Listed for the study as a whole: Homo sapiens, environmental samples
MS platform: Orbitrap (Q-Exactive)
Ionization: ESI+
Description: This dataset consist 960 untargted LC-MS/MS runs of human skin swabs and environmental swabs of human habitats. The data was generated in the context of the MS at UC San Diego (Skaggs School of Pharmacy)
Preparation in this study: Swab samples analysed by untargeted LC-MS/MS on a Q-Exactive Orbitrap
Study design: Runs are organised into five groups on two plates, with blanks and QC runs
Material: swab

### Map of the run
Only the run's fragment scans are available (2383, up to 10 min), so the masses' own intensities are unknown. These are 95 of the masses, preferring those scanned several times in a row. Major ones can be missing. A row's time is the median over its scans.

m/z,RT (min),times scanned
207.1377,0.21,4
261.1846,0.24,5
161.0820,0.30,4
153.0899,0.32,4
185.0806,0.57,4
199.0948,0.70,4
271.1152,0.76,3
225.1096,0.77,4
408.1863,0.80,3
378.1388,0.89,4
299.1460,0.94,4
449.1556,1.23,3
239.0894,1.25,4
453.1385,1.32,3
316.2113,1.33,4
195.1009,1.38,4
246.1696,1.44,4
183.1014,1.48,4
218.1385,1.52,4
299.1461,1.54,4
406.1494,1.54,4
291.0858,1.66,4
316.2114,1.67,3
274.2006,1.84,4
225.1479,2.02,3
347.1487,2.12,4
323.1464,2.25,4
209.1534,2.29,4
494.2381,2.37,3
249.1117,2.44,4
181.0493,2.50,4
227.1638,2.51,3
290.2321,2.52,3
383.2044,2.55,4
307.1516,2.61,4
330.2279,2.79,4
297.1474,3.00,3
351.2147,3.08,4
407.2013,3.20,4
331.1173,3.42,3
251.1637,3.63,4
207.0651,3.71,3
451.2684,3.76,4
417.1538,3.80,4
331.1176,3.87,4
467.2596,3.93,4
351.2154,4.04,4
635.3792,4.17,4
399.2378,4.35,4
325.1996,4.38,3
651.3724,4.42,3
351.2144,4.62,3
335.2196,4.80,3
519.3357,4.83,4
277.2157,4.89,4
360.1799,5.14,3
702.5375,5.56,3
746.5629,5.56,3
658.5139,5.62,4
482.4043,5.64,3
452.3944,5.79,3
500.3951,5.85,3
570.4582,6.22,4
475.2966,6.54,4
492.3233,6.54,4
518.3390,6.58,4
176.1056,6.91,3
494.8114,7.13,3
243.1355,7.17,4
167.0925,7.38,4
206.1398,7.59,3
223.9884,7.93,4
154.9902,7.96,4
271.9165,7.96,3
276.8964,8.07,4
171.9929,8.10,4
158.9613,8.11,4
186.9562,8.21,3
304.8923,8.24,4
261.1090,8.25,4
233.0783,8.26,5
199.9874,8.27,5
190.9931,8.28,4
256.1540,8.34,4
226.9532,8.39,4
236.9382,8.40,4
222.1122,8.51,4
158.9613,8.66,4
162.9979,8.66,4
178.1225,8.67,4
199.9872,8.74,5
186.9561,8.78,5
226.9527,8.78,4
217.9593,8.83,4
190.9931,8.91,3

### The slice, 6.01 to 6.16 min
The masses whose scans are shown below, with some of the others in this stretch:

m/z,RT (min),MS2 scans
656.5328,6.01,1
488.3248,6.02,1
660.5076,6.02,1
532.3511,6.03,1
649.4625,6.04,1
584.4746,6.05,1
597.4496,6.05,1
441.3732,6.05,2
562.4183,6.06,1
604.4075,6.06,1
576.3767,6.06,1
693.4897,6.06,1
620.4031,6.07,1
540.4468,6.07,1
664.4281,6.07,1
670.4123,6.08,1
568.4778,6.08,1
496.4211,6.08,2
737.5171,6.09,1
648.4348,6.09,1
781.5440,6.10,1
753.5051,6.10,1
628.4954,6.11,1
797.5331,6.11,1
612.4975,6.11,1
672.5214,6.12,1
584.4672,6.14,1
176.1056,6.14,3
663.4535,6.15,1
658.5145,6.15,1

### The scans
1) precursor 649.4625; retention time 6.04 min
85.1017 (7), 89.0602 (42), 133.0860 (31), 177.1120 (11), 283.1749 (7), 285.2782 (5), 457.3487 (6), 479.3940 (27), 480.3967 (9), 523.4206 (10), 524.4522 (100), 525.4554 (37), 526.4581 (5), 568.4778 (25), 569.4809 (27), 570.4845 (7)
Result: Small ions: 89.0602 C4H9O2+, 85.1017 C6H13+.

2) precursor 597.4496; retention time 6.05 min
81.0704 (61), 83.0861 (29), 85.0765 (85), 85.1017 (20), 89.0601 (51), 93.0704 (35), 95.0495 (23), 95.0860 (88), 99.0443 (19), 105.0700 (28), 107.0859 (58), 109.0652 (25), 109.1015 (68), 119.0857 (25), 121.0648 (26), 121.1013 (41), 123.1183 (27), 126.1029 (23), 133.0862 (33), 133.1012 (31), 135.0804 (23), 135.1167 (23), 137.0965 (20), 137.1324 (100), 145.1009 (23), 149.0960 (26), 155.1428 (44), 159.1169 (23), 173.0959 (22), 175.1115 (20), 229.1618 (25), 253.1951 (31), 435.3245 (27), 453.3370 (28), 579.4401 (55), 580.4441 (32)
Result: Best ion formula, uncertain: C38H61O5+. Another ion of the same compound would help confirm this.
Assigned peaks: 579.4401 C38H59O4+ loss of H2O | 453.3370 C30H45O3+ | 435.3245 C30H43O2+ | 253.1951 C19H25+ | 175.1115 C12H15O+ | 173.0959 C12H13O+ | 159.1169 C12H15+ | 155.1428 C10H19O+ | 145.1009 C11H13+ | 137.1324 C10H17+ | 137.0965 C9H13O+ | 135.1167 C10H15+ | 121.0648 C8H9O+ | 119.0857 C9H11+ | 109.1015 C8H13+ | 109.0652 C7H9O+ | 107.0859 C8H11+ | 105.0700 C8H9+ | 99.0443 C5H7O2+ | 95.0860 C7H11+ | 95.0495 C6H7O+ | 93.0704 C7H9+ | 85.1017 C6H13+ | 83.0861 C6H11+ | 81.0704 C6H9+

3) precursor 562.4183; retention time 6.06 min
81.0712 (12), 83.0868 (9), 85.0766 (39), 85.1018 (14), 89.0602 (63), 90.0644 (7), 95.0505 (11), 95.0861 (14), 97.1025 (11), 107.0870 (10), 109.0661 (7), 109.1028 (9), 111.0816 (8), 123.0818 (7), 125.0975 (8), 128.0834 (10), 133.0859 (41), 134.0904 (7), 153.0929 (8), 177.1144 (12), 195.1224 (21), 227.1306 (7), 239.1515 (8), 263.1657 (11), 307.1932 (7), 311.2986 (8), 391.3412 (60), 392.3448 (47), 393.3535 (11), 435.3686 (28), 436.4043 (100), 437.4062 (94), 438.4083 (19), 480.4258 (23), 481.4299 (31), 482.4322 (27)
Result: Small ions: 95.0861 C7H11+, 89.0602 C4H9O2+, 85.0766 C4H9N2+.

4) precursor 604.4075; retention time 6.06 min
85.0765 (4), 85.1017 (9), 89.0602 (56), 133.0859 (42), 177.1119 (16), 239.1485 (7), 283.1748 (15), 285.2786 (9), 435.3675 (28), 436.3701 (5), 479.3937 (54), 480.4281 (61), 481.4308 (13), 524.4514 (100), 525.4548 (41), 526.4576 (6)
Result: Best ion formula, uncertain: C28H62NO10S+. This spectrum alone may not be enough to confirm it.

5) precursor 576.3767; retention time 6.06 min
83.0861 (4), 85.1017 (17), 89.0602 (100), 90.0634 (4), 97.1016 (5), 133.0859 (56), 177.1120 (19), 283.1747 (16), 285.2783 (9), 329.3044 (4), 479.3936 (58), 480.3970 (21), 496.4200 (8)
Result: [M+NH4]+ of C26H54O10S; a weak lead is CCCCCCCCCCCCCCOCCOCCOCCOCCOCCOCCOS(=O)(=O)O or something close to it. Class: Organic sulfuric acids and derivatives.
Assigned peaks: 479.3936 C26H55O7+ loss of H3NO3S | 329.3044 C20H41O3+ | 285.2783 C18H37O2+ | 283.1747 C12H27O7+ | 177.1120 C8H17O4+ | 97.1016 C7H13+ | 89.0602 C4H9O2+ | 85.1017 C6H13+ | 83.0861 C6H11+

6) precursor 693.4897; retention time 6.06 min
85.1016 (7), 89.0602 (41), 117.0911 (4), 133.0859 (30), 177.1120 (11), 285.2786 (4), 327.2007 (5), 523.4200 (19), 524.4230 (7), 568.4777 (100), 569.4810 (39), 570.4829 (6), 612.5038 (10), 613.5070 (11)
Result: Small ions: 89.0602 C4H9O2+, 85.1016 C6H13+.

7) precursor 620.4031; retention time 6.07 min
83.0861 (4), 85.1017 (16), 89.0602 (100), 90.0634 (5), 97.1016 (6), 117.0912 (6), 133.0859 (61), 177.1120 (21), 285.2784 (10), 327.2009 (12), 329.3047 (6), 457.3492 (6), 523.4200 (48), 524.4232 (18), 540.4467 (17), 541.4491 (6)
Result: [M+NH4]+ of C28H58O11S; probably CCCCCCCCCCCCCCOCCOCCOCCOCCOCCOCCOCCOS(=O)(=O)O or a near isomer. Class: Organic sulfuric acids and derivatives.
Assigned peaks: 523.4200 C28H59O8+ loss of H3NO3S | 329.3047 C20H41O3+ | 327.2009 C14H31O8+ | 285.2784 C18H37O2+ | 177.1120 C8H17O4+ | 117.0912 C6H13O2+ | 97.1016 C7H13+ | 89.0602 C4H9O2+ | 85.1017 C6H13+ | 83.0861 C6H11+

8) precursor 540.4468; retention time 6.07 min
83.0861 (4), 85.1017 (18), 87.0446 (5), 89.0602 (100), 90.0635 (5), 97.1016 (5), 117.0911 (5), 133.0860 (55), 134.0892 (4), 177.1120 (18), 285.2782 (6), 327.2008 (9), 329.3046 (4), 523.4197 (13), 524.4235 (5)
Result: [M+NH4]+ of C28H58O8; a weak lead is CCCCCCCCCCCCCCOCCOCCOCCOCCOCCOCCOCCO or something close to it. Class: Organooxygen compounds.
Assigned peaks: 523.4197 C28H59O8+ loss of NH3 | 327.2008 C14H31O8+ | 285.2782 C18H37O2+ | 117.0911 C6H13O2+ | 97.1016 C7H13+ | 87.0446 C4H7O2+ | 85.1017 C6H13+ | 83.0861 C6H11+

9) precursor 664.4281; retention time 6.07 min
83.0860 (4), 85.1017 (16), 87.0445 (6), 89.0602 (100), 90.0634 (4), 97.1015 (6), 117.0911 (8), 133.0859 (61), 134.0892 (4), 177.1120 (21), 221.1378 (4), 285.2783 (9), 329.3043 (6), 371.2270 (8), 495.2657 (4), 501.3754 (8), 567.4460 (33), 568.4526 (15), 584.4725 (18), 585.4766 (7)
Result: [M+NH4]+ of C30H62O12S; a weak lead is CCCCCCCCCCCCCCOCCOCCOCCOCCOCCOCCOCCOCCOS(=O)(=O)O or something close to it. Class: Organic sulfuric acids and derivatives.
Assigned peaks: 567.4460 C30H63O9+ loss of H3NO3S | 371.2270 C16H35O9+ | 329.3043 C20H41O3+ | 285.2783 C18H37O2+ | 221.1378 C10H21O5+ | 177.1120 C8H17O4+ | 117.0911 C6H13O2+ | 97.1015 C7H13+ | 89.0602 C4H9O2+ | 87.0445 C4H7O2+ | 85.1017 C6H13+ | 83.0860 C6H11+

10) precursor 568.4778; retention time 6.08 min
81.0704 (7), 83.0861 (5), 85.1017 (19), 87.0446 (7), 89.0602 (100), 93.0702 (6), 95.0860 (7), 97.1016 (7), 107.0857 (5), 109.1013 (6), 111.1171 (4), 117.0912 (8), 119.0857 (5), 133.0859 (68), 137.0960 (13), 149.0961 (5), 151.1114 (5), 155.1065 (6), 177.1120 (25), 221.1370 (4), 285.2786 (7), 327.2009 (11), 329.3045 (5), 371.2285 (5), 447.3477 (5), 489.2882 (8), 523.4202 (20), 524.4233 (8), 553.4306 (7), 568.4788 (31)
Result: [M+NH4]+ of C30H62O8; a weak lead is CCCCCCCCCCCCCCCCOCCOCCOCCOCCOCCOCCOCCO or something close to it. This scan alone may not settle the call.
Assigned peaks: 568.4788 C30H66NO8+ (precursor) | 523.4202 C28H59O8+ loss of C2H7N | 327.2009 C14H31O8+ | 285.2786 C18H37O2+ | 155.1065 C9H15O2+ | 151.1114 C10H15O+ | 137.0960 C9H13O+ | 119.0857 C9H11+ | 117.0912 C6H13O2+ | 111.1171 C8H15+ | 109.1013 C8H13+ | 107.0857 C8H11+ | 97.1016 C7H13+ | 95.0860 C7H11+ | 93.0702 C7H9+ | 87.0446 C4H7O2+ | 85.1017 C6H13+ | 83.0861 C6H11+ | 81.0704 C6H9+
Possible structures for C30H62O8 [M+NH4]+ (probability): CCCCCCCCCCCCCCCCOCCOCCOCCOCCOCCOCCOCCO, p=35% | something else, p=65%

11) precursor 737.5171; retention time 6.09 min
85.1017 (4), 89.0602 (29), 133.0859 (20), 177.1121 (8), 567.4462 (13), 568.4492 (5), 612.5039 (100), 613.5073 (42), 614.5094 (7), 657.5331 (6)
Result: Small ions: 89.0602 C4H9O2+.

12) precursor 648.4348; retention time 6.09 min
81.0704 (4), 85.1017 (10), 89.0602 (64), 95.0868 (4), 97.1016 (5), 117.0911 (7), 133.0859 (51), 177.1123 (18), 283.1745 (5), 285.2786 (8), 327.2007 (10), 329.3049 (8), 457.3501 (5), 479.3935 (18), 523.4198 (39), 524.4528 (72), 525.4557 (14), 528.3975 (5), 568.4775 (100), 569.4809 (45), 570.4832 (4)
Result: Neutral losses: SO3 to 568.4775. Small ions: 117.0911 C6H13O2+, 89.0602 C4H9O2+, 85.1017 C6H13+.

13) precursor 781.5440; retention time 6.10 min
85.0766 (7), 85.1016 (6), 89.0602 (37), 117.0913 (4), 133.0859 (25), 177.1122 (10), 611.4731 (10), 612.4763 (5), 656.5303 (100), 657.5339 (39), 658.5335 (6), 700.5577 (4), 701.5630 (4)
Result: Small ions: 89.0602 C4H9O2+, 85.1016 C6H13+, 85.0766 C4H9N2+.

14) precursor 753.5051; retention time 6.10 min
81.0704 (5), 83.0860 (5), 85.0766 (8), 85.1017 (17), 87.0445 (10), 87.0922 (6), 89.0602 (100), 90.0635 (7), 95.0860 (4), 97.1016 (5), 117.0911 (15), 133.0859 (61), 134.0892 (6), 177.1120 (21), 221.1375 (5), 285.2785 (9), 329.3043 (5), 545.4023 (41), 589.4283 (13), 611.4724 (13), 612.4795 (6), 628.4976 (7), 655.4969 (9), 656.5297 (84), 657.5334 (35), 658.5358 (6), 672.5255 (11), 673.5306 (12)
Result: Small ions: 117.0911 C6H13O2+, 89.0602 C4H9O2+, 87.0922 C4H11N2+, 87.0445 C4H7O2+, 85.1017 C6H13+, 85.0766 C4H9N2+.

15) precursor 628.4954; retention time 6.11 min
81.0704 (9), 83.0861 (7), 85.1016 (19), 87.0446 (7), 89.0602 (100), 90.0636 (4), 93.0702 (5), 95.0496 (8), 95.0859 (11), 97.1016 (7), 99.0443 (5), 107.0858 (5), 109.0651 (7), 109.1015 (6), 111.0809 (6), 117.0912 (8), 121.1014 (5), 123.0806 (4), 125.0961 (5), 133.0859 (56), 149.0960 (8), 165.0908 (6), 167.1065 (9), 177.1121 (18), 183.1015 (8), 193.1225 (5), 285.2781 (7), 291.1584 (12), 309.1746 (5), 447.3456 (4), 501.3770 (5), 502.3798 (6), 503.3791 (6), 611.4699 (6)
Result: Small ions: 117.0912 C6H13O2+, 111.0809 C7H11O+, 109.1015 C8H13+, 109.0651 C7H9O+, 107.0858 C8H11+, 97.1016 C7H13+, 95.0859 C7H11+, 95.0496 C6H7O+, 93.0702 C7H9+, 89.0602 C4H9O2+, 87.0446 C4H7O2+, 85.1016 C6H13+, 83.0861 C6H11+, 81.0704 C6H9+.

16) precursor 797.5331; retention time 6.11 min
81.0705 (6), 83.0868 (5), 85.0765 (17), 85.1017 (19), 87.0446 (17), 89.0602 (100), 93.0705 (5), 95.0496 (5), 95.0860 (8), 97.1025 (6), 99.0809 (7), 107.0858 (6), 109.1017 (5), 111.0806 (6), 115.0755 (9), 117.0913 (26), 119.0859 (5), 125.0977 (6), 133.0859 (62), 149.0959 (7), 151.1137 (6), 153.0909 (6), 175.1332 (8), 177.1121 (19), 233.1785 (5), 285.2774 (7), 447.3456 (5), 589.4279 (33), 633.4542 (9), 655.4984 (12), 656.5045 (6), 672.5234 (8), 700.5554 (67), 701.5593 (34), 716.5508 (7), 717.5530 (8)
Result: Small ions: 119.0859 C9H11+, 117.0913 C6H13O2+, 115.0755 C6H11O2+, 111.0806 C7H11O+, 109.1017 C8H13+, 107.0858 C8H11+, 99.0809 C6H11O+, 95.0860 C7H11+, 95.0496 C6H7O+, 93.0705 C7H9+, 89.0602 C4H9O2+, 87.0446 C4H7O2+, 85.1017 C6H13+, 85.0765 C4H9N2+.

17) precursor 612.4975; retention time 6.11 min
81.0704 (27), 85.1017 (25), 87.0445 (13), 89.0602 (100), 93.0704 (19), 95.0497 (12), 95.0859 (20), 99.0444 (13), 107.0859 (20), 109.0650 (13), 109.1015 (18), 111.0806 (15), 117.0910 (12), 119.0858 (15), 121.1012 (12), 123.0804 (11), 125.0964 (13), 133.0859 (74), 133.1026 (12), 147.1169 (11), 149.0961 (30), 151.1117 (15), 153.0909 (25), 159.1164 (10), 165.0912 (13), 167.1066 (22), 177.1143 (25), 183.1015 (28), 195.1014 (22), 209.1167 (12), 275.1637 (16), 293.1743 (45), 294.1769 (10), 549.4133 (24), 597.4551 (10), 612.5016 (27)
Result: Small ions: 165.0912 C10H13O2+, 159.1164 C12H15+, 151.1117 C10H15O+, 147.1169 C11H15+, 119.0858 C9H11+, 117.0910 C6H13O2+, 111.0806 C7H11O+, 109.1015 C8H13+, 109.0650 C7H9O+, 107.0859 C8H11+, 99.0444 C5H7O2+, 95.0859 C7H11+, 95.0497 C6H7O+, 93.0704 C7H9+, 89.0602 C4H9O2+, 87.0445 C4H7O2+, 85.1017 C6H13+, 81.0704 C6H9+.

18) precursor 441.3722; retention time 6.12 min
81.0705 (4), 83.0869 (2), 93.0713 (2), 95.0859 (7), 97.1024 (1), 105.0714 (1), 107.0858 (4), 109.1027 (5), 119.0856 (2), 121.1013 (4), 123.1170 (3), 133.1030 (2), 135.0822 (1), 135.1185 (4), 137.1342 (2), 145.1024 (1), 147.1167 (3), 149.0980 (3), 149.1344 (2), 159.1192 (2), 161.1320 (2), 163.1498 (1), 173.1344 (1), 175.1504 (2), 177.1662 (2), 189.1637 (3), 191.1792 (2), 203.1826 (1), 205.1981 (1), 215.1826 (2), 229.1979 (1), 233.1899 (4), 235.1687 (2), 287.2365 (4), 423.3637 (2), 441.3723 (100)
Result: C30H49O2+; most likely C30H48O2 as [M+H]+. No structure assigned. Class: Prenol lipids.
Assigned peaks: 441.3723 C30H49O2+ (precursor) | 423.3637 C30H47O+ loss of H2O | 287.2365 C20H31O+ | 235.1687 C15H23O2+ | 233.1899 C16H25O+ | 191.1792 C14H23+ | 189.1637 C14H21+ | 161.1320 C12H17+ | 147.1167 C11H15+ | 123.1170 C9H15+ | 119.0856 C9H11+ | 107.0858 C8H11+ | 95.0859 C7H11+ | 81.0705 C6H9+
Possible structures for C30H48O2 [M+H]+ (probability): 11-oxo-beta-amyrin, CC1(C)CCC2(C)CCC3(C)C(=CC(=O)C4C5(C)CCC(O)C(C)(C)C5CCC43C)C2C1, p=28% | 11-oxo-alpha-amyrin, CC1CCC2(C)CCC3(C)C(=CC(=O)C4C5(C)CCC(O)C(C)(C)C5CCC43C)C2C1C, p=17% | something else, p=55%

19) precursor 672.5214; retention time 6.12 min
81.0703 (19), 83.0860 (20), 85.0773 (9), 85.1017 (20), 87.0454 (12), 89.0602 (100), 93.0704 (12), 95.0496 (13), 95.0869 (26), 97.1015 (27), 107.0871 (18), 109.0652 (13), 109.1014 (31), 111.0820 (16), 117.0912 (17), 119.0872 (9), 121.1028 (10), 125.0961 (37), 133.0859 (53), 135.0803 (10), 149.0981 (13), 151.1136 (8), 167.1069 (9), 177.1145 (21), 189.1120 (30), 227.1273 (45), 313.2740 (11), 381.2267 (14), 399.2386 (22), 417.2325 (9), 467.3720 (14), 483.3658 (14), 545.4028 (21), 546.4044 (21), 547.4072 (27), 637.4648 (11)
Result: Small ions: 167.1069 C10H15O2+, 117.0912 C6H13O2+, 109.1014 C8H13+, 109.0652 C7H9O+, 97.1015 C7H13+, 95.0496 C6H7O+, 93.0704 C7H9+, 89.0602 C4H9O2+, 85.1017 C6H13+, 83.0860 C6H11+, 81.0703 C6H9+.

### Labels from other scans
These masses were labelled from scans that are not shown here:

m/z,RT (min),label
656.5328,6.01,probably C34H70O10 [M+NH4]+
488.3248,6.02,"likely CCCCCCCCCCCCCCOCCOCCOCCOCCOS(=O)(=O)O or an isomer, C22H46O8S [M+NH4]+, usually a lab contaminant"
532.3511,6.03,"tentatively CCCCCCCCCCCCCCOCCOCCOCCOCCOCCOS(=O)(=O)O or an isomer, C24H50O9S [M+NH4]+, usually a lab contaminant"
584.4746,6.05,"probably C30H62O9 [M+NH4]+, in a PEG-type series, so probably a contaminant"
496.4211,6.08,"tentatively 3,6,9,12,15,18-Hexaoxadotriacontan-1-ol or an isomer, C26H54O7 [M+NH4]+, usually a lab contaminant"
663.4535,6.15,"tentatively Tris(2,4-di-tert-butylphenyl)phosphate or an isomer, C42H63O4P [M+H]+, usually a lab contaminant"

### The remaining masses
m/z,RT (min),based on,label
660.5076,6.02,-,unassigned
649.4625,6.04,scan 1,unassigned
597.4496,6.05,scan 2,tentatively C38H61O5+
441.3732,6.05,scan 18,probably C30H48O2 [M+H]+
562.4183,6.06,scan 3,unassigned
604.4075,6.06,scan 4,tentatively C28H62NO10S+
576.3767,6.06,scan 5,"tentatively CCCCCCCCCCCCCCOCCOCCOCCOCCOCCOCCOS(=O)(=O)O or an isomer, C26H54O10S [M+NH4]+, usually a lab contaminant"
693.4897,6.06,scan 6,unassigned
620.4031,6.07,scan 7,"likely CCCCCCCCCCCCCCOCCOCCOCCOCCOCCOCCOCCOS(=O)(=O)O or an isomer, C28H58O11S [M+NH4]+, usually a lab contaminant"
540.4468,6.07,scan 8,"tentatively CCCCCCCCCCCCCCOCCOCCOCCOCCOCCOCCOCCO or an isomer, C28H58O8 [M+NH4]+, usually a lab contaminant"
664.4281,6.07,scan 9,"tentatively CCCCCCCCCCCCCCOCCOCCOCCOCCOCCOCCOCCOCCOS(=O)(=O)O or an isomer, C30H62O12S [M+NH4]+, usually a lab contaminant"
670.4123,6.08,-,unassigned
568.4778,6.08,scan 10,"tentatively CCCCCCCCCCCCCCCCOCCOCCOCCOCCOCCOCCOCCO or an isomer, C30H62O8 [M+NH4]+, usually a lab contaminant"
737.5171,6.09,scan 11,unassigned
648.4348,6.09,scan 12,unassigned
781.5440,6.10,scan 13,unassigned
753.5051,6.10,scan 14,unassigned
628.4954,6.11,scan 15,unassigned
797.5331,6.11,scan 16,unassigned
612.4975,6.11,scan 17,unassigned
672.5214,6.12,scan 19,unassigned
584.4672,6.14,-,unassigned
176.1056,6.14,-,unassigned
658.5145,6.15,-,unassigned